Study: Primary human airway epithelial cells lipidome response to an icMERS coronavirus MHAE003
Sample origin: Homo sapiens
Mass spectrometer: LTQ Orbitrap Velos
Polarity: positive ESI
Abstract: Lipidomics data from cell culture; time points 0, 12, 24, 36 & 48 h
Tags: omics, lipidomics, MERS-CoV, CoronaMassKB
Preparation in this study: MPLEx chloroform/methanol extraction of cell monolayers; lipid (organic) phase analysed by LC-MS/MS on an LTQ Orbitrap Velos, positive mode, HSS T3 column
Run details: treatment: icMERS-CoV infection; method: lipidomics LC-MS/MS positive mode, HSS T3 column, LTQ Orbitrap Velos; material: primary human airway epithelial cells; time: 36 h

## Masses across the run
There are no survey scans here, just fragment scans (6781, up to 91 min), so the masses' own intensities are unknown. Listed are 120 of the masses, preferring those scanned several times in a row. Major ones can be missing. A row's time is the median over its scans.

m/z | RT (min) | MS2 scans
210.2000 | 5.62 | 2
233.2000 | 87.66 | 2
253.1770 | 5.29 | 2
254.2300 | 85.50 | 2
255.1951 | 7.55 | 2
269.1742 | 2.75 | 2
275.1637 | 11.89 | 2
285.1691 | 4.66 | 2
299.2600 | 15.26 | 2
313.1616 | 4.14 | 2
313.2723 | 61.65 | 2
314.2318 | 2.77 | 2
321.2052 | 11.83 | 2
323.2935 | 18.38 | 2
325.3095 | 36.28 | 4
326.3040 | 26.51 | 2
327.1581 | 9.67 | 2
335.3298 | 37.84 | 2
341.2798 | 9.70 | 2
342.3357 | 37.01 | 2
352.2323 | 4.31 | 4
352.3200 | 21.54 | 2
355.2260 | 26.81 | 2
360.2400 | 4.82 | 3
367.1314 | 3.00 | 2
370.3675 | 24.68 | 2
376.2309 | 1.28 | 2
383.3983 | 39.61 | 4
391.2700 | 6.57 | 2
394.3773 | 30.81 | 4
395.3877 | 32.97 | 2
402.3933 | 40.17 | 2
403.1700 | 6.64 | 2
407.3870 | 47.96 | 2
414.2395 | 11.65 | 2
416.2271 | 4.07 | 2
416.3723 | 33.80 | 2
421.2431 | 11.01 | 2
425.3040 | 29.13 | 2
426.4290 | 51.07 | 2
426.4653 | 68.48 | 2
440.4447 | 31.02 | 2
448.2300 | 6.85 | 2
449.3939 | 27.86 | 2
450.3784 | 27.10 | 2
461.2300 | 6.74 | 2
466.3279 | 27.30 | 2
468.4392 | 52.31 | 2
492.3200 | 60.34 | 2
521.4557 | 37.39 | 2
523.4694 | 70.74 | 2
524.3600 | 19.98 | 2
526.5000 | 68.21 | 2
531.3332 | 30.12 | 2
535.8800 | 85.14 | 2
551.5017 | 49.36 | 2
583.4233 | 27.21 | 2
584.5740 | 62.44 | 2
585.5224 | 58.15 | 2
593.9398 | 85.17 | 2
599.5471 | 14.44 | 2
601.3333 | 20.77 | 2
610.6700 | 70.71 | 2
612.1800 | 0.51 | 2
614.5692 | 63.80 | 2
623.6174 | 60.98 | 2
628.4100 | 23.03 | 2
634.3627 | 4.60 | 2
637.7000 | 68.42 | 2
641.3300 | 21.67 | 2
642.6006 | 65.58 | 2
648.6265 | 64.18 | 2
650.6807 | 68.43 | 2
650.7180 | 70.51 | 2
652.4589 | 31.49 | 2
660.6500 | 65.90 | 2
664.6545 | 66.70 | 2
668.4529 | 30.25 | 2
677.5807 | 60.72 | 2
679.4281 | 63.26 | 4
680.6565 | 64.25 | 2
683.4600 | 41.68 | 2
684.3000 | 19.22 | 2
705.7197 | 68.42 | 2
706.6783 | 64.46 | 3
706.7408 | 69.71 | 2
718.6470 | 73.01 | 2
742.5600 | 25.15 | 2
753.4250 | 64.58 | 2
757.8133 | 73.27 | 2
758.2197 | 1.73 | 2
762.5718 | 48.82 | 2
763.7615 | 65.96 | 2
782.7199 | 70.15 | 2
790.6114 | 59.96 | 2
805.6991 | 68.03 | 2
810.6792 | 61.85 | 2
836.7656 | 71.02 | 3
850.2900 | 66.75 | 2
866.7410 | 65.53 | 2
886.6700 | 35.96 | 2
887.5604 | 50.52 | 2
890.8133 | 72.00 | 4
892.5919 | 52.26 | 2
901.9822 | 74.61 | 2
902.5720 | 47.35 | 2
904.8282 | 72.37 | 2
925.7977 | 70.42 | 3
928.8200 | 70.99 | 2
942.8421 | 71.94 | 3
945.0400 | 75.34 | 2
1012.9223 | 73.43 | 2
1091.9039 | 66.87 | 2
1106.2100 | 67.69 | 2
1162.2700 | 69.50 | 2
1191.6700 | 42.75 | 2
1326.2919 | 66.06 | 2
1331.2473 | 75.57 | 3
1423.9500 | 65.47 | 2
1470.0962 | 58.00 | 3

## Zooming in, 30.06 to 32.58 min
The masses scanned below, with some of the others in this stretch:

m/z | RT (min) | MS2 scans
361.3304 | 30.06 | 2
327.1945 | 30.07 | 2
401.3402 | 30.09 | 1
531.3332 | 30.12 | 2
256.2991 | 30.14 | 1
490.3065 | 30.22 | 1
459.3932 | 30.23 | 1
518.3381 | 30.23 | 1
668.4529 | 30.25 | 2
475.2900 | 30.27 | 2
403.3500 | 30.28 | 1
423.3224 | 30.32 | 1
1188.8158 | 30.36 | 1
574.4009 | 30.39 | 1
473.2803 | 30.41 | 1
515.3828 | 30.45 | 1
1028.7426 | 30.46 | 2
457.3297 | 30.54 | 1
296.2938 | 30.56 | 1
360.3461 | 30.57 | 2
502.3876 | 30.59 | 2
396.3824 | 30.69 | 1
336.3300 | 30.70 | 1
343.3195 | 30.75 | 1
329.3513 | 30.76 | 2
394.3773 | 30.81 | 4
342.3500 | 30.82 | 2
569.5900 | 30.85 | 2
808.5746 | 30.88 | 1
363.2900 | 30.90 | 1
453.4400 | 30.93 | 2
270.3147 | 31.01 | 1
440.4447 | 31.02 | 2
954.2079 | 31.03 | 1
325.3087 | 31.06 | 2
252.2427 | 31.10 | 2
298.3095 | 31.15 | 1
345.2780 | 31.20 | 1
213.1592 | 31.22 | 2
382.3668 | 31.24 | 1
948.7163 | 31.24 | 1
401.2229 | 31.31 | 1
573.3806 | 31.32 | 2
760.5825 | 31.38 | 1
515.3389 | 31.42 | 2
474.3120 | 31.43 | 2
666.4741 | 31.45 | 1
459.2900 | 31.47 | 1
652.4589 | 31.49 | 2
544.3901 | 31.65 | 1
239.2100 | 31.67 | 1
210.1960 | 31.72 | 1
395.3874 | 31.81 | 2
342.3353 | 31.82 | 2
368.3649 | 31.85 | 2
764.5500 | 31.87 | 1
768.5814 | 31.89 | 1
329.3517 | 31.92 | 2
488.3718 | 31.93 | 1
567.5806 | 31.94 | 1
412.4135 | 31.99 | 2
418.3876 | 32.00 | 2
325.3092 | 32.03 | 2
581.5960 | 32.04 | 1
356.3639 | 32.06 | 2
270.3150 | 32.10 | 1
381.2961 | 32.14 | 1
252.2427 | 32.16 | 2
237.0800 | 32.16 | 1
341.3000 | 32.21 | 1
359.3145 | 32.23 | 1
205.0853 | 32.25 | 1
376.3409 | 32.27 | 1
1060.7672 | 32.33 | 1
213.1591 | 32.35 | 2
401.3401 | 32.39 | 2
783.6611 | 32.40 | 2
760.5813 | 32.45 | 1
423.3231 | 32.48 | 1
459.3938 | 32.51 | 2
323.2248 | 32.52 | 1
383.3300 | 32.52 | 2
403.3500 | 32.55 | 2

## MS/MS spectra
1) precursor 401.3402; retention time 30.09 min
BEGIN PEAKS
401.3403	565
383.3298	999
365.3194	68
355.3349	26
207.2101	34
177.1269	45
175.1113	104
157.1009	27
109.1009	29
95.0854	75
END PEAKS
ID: The ion is C27H45O2+. Likely class: Steroids and steroid derivatives.
Peak formulas, by exact mass:
  95.0854: C7H11+
  175.1113: C12H15O+
  177.1269: C12H17O+
  365.3194: C27H41+ loss of 2 H2O
  383.3298: C27H43O+ loss of H2O
  401.3403: precursor

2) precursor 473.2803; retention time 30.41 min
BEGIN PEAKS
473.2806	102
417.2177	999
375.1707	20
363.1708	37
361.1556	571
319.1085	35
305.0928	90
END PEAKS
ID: C28H42O4P+; most likely C28H41O4P as [M+H]+. No structure assigned. Likely class: Organic phosphoric acids and derivatives.
Ranked candidates for C28H41O4P [M+H]+:
  CC(C)(C)c1cc2c(c(C(C)(C)C)c1)OP(=O)(O)Oc1c-2cc(C(C)(C)C)cc1C(C)(C)C: 0.49
  CCCc1cc2c(c(C(C)(C)C)c1)OP(=O)(O)Oc1c(cc(CCC)cc1C(C)(C)C)CC2: 0.03
  none of these: 0.48
Peak formulas, by exact mass:
  305.0928: C16H18O4P+ loss of C12H24
  361.1556: C20H26O4P+ loss of C8H16
  417.2177: C24H34O4P+ loss of C4H8
  473.2806: precursor

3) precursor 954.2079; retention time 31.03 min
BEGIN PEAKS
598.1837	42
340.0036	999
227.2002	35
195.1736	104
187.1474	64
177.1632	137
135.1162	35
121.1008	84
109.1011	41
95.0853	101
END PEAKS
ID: Fragments with one fitting formula: 121.1008 C9H13+, 95.0853 C7H11+.

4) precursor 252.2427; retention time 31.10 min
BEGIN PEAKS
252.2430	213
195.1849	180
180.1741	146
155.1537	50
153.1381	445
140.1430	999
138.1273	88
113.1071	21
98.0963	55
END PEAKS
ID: C15H30N3+; most likely C15H29N3 as [M+H]+. No structure assigned.
Peak formulas, by exact mass:
  98.0963: C6H12N+ loss of C9H18N2
  138.1273: C9H16N+ loss of C6H14N2
  140.1430: C9H18N+ loss of C6H12N2
  153.1381: C9H17N2+ loss of C6H13N
  155.1537: C9H19N2+ loss of C6H11N
  180.1741: C12H22N+ loss of C3H8N2
  195.1849: C12H23N2+ loss of C3H7N
  252.2430: precursor

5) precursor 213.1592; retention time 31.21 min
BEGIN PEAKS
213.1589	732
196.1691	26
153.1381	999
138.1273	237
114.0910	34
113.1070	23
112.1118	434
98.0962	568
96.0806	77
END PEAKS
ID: C11H21N2O2+; most likely C11H20N2O2 as [M+H]+. No structure assigned.
Peak formulas, by exact mass:
  96.0806: C6H10N+ loss of C5H11NO2
  98.0962: C6H12N+ loss of C5H9NO2
  112.1118: C7H14N+ loss of C4H7NO2
  138.1273: C9H16N+ loss of C2H5NO2
  153.1381: C9H17N2+ loss of C2H4O2
  213.1589: precursor

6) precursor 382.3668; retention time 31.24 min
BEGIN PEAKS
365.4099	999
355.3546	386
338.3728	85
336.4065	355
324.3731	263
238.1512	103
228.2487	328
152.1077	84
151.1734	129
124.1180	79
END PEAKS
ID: Best ion formula, uncertain: C24H48NO2+. A better scan would help confirm this. Much of the strong signal is not assigned to this ion.

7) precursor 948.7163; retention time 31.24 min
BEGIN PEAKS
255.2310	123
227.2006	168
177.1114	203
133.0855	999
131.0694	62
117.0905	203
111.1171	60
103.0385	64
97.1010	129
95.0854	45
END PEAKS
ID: [M+NH4]+ of C48H98O16; a weak lead is CCCCCCCCCCCCCCCCCCOCCOCCOCCOCCOCCOCCOCCOCCOCCOCCOCCOCCOCCOCCOCCO or something close to it. Likely class: Organooxygen compounds.
Peak formulas, by exact mass:
  95.0854: C7H11+
  97.1010: C7H13+
  103.0385: C4H7O3+
  111.1171: C8H15+
  117.0905: C6H13O2+
  131.0694: C6H11O3+
  133.0855: C6H13O3+
  177.1114: C8H17O4+
  227.2006: C14H27O2+
  255.2310: C16H31O2+

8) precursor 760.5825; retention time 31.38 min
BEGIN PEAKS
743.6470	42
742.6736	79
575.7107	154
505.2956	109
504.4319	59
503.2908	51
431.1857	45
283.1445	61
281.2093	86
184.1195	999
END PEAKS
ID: Best ion formula, uncertain: C42H83NO8P+. A better scan would help confirm this. Much of the strong signal is not assigned to this ion.

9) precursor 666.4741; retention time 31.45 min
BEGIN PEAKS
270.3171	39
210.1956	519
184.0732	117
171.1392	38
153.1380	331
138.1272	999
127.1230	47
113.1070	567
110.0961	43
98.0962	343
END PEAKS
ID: Fragments with one fitting formula: 153.1380 C9H17N2+, 138.1272 C9H16N+, 113.1070 C6H13N2+, 98.0962 C6H12N+.

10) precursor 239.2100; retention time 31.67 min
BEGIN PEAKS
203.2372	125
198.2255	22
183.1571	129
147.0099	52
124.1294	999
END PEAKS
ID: Best ion formula, uncertain: C14H27N2O+. A better scan would help confirm this. Much of the strong signal is not assigned to this ion.

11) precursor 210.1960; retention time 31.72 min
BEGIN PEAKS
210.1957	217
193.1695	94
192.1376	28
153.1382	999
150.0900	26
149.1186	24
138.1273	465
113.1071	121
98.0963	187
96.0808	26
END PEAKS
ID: C12H24N3+; most likely C12H23N3 as [M+H]+. No structure assigned.
Peak formulas, by exact mass:
  98.0963: C6H12N+ loss of C6H12N2
  113.1071: C6H13N2+ loss of C6H11N
  138.1273: C9H16N+ loss of C3H8N2
  153.1382: C9H17N2+ loss of C3H7N
  193.1695: C12H21N2+ loss of NH3
  210.1957: precursor

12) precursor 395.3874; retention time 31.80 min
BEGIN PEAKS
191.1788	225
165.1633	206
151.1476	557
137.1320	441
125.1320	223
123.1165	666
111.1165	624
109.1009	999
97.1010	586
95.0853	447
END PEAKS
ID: Formula C26H50O2 ([M+H]+), rings plus double bonds: 2. No structure assigned.
Peak formulas, by exact mass:
  95.0853: C7H11+
  97.1010: C7H13+
  109.1009: C8H13+
  111.1165: C8H15+
  123.1165: C9H15+
  125.1320: C9H17+
  137.1320: C10H17+
  151.1476: C11H19+
  165.1633: C12H21+
  191.1788: C14H23+

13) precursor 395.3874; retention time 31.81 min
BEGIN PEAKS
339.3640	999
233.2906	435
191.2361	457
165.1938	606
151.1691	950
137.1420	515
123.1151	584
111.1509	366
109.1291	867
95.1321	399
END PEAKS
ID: The ion is C26H51O2+. A better scan would help confirm this. Much of the strong signal is not assigned to this ion.

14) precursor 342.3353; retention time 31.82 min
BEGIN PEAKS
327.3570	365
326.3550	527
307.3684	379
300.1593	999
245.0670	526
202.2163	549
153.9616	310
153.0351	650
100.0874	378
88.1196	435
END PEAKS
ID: Best ion formula, uncertain: C21H44NO2+. A better scan would help confirm this. Much of the strong signal is not assigned to this ion.

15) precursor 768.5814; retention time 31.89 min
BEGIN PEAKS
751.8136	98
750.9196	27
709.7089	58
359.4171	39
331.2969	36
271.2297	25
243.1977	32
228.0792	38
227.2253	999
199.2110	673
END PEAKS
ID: Best ion formula, uncertain: C40H82NO12+. A better scan would help confirm this.

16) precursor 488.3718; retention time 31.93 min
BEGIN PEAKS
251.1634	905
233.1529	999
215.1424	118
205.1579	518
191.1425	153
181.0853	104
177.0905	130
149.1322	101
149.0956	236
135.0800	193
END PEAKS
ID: C30H50NO4+; most likely C30H46O4 as [M+NH4]+. No structure assigned.
Peak formulas, by exact mass:
  135.0800: C9H11O+
  149.0956: C10H13O+
  149.1322: C11H17+
  177.0905: C11H13O2+
  181.0853: C10H13O3+
  191.1425: C13H19O+
  205.1579: C14H21O+
  215.1424: C15H19O+
  233.1529: C15H21O2+
  251.1634: C15H23O3+

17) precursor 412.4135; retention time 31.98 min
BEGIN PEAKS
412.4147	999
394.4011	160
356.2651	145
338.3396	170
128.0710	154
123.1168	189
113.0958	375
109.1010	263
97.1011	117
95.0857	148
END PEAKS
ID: Best ion formula, uncertain: C26H54NO2+.
Peak formulas, by exact mass:
  95.0857: C7H11+
  97.1011: C7H13+
  109.1010: C8H13+
  113.0958: C7H13O+
  123.1168: C9H15+
  338.3396: C22H44NO+ loss of C4H10O
  394.4011: C26H52NO+ loss of H2O
  412.4147: precursor

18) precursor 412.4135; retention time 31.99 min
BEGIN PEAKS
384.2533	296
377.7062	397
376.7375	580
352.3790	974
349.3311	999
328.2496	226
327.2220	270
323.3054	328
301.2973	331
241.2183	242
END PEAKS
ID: Best ion formula, uncertain: C26H54NO2+.

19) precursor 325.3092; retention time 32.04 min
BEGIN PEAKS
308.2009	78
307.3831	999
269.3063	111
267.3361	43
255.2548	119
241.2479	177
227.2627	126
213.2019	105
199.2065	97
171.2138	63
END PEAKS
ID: The ion is C21H41O2+. A better scan would help confirm this. Much of the strong signal is not assigned to this ion.

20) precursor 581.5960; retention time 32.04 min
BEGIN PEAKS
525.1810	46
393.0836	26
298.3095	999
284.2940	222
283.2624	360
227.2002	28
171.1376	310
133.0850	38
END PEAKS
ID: Candidate ion formulas, none certain: C37H77N2O2+, score 0.32.

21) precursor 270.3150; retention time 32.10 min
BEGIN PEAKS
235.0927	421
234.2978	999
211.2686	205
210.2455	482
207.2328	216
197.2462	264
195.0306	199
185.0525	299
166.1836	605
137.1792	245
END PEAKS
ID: The ion is C18H40N+. Much of the strong signal is not assigned to this ion.

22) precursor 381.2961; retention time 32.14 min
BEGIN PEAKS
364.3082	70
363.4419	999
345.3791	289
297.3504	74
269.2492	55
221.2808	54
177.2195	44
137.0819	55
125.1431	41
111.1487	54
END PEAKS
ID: Best ion formula, uncertain: C21H42NaO4+. A better scan would help confirm this.

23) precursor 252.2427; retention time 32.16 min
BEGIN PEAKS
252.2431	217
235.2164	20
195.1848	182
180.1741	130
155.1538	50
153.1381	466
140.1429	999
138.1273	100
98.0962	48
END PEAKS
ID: C15H30N3+; most likely C15H29N3 as [M+H]+. No structure assigned.
Peak formulas, by exact mass:
  98.0962: C6H12N+ loss of C9H18N2
  138.1273: C9H16N+ loss of C6H14N2
  140.1429: C9H18N+ loss of C6H12N2
  153.1381: C9H17N2+ loss of C6H13N
  155.1538: C9H19N2+ loss of C6H11N
  180.1741: C12H22N+ loss of C3H8N2
  195.1848: C12H23N2+ loss of C3H7N
  252.2431: precursor

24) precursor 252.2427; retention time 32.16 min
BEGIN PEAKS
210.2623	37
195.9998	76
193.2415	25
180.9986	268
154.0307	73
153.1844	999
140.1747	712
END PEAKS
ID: The ion is C15H30N3+. A better scan would help confirm this. Much of the strong signal is not assigned to this ion.

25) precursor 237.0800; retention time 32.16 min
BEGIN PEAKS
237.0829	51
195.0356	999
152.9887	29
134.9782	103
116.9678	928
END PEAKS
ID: Reads as inorganic or metal-containing ion.

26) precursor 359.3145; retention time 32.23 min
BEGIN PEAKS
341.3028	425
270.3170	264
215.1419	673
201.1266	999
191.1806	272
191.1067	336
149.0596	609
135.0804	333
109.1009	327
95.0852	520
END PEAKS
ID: The ion is C21H43O4+. A better scan would help confirm this.

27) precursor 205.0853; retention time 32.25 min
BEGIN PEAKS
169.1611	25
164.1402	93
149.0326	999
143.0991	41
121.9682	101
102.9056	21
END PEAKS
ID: Best ion formula, uncertain: C12H13O3+. Much of the strong signal is not assigned to this ion.

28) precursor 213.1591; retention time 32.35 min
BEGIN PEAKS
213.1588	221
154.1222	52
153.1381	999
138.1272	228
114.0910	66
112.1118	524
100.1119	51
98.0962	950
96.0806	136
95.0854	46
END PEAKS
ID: C11H21N2O2+; most likely C11H20N2O2 as [M+H]+. No structure assigned.
Peak formulas, by exact mass:
  95.0854: C7H11+ loss of C4H10N2O2
  96.0806: C6H10N+ loss of C5H11NO2
  98.0962: C6H12N+ loss of C5H9NO2
  100.1119: C6H14N+ loss of C5H7NO2
  112.1118: C7H14N+ loss of C4H7NO2
  114.0910: C6H12NO+ loss of C5H9NO
  138.1272: C9H16N+ loss of C2H5NO2
  153.1381: C9H17N2+ loss of C2H4O2
  154.1222: C9H16NO+ loss of C2H5NO
  213.1588: precursor

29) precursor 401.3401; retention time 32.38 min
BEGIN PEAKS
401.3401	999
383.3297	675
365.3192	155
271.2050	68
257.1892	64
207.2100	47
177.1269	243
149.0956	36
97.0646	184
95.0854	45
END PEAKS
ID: [M+H]+ of C27H44O2. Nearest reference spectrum 7-alpha-hydroxy-4-cholesten-3-one, CC(C)CCCC(C)C1CCC2C3C(O)CC4=CC(=O)CCC4(C)C3CCC12C; the fit is partial, so an isomer is as likely. The isomer 7alpha-Hydroxy-4-cholesten-3-one (CC(C)CCCC(C)C1CCC2C3C(O)C=C4CC(=O)CCC4(C)C3CCC12C) fits about as well.
Peak formulas, by exact mass:
  95.0854: C7H11+
  97.0646: C6H9O+
  149.0956: C10H13O+
  177.1269: C12H17O+
  207.2100: C15H27+ loss of C12H18O2
  257.1892: C18H25O+ loss of C9H20O
  271.2050: C19H27O+ loss of C8H18O
  365.3192: C27H41+ loss of 2 H2O
  383.3297: C27H43O+ loss of H2O
  401.3401: precursor

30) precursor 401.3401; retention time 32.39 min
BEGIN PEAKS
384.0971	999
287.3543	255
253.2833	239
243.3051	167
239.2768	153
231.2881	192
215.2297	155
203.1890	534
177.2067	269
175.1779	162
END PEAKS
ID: Best ion formula, uncertain: C27H45O2+. Much of the strong signal is not assigned to this ion.

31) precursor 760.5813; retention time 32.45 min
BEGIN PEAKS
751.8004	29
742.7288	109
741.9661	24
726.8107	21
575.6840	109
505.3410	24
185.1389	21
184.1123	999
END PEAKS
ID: Likely the lipid PC 34:1 (C42H82NO8P, [M+H]+).
Peak formulas, by exact mass:
  184.1123: C13H14N+

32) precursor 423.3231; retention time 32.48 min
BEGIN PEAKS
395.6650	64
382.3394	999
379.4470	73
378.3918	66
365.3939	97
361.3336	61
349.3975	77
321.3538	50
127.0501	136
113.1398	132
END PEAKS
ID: The ion is C27H44NaO2+. This ion alone may not settle the call.

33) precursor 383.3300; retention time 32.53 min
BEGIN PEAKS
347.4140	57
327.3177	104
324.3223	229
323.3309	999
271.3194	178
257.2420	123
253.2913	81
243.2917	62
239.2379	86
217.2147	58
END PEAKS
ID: Candidate ion formulas, none certain: C27H43O+, score 0.37.

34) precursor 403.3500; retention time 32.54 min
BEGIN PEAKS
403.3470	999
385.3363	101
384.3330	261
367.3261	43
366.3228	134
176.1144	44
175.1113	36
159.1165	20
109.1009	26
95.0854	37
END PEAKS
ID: Fragments with one fitting formula: 159.1165 C12H15+, 109.1009 C8H13+, 95.0854 C7H11+.

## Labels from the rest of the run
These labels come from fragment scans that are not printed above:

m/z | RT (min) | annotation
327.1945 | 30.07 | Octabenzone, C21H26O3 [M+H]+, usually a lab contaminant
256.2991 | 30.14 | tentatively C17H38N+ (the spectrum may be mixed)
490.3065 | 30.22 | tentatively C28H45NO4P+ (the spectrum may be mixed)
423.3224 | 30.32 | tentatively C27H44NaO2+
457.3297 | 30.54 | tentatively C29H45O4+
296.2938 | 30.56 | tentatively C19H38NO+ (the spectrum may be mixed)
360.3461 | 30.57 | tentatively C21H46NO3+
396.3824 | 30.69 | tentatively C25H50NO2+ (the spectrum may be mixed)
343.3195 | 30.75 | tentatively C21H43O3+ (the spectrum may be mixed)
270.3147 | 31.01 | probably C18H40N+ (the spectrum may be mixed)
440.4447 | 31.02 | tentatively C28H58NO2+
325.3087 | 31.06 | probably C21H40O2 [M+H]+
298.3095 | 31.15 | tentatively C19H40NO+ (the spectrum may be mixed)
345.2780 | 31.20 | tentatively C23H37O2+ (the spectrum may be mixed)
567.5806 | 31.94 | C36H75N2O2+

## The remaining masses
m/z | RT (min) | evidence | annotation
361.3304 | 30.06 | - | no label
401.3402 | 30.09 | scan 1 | C27H45O2+
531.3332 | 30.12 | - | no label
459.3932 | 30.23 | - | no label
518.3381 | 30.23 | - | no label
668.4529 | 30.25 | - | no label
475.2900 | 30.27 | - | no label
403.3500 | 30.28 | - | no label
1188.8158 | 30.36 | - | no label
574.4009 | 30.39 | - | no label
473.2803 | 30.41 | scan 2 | probably C28H41O4P [M+H]+
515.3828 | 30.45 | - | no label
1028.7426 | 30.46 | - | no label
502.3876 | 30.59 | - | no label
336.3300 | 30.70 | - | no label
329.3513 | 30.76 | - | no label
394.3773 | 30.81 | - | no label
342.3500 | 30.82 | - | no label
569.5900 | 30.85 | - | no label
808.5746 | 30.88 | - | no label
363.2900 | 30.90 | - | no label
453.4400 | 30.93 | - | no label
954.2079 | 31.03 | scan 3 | no label
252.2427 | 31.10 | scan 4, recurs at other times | probably C15H29N3 [M+H]+ (perhaps background, or a peak's tail)
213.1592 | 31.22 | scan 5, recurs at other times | probably C11H20N2O2 [M+H]+ (perhaps background, or a peak's tail)
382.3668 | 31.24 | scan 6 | tentatively C24H48NO2+ (the spectrum may be mixed)
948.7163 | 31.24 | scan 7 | tentatively CCCCCCCCCCCCCCCCCCOCCOCCOCCOCCOCCOCCOCCOCCOCCOCCOCCOCCOCCOCCOCCO or an isomer, C48H98O16 [M+NH4]+, usually a lab contaminant
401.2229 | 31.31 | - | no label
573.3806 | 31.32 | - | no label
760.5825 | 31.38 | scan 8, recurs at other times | tentatively C42H83NO8P+ (the spectrum may be mixed) (perhaps background, or a peak's tail)
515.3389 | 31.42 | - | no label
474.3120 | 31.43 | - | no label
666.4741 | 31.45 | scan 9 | no label
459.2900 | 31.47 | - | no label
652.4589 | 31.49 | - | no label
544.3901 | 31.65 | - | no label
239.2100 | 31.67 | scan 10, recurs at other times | tentatively C14H27N2O+ (the spectrum may be mixed) (perhaps background, or a peak's tail)
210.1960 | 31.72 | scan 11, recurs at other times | probably C12H23N3 [M+H]+ (perhaps background, or a peak's tail)
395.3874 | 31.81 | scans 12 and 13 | probably C26H50O2 [M+H]+
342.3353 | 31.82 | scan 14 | tentatively C21H44NO2+ (the spectrum may be mixed)
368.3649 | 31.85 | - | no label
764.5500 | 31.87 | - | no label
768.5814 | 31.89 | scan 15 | tentatively C40H82NO12+
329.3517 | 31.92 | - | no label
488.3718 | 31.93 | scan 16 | probably C30H46O4 [M+NH4]+
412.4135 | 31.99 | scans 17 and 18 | tentatively C26H54NO2+
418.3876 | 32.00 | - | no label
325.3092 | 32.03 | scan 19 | probably C21H41O2+ (the spectrum may be mixed)
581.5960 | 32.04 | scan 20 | no label
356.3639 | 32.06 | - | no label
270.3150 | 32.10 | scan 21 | probably C18H40N+ (the spectrum may be mixed)
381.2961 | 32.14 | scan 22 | tentatively C21H42NaO4+
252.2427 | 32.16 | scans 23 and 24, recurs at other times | probably C15H29N3 [M+H]+ (perhaps background, or a peak's tail)
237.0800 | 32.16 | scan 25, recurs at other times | probably an inorganic or metal-containing ion (perhaps background, or a peak's tail)
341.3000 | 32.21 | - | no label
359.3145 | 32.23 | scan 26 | probably C21H43O4+
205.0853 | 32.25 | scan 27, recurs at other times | tentatively C12H13O3+ (the spectrum may be mixed) (perhaps background, or a peak's tail)
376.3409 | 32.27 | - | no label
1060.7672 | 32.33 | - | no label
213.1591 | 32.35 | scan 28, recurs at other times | probably C11H20N2O2 [M+H]+ (perhaps background, or a peak's tail)
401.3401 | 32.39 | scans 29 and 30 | tentatively 7-alpha-hydroxy-4-cholesten-3-one or an isomer, C27H44O2 [M+H]+
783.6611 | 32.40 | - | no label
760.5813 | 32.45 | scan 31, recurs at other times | likely PC 34:1, C42H82NO8P [M+H]+ (perhaps background, or a peak's tail)
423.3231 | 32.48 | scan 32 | probably C27H44NaO2+
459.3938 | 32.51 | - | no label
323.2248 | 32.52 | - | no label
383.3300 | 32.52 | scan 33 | no label
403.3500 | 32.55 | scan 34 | no label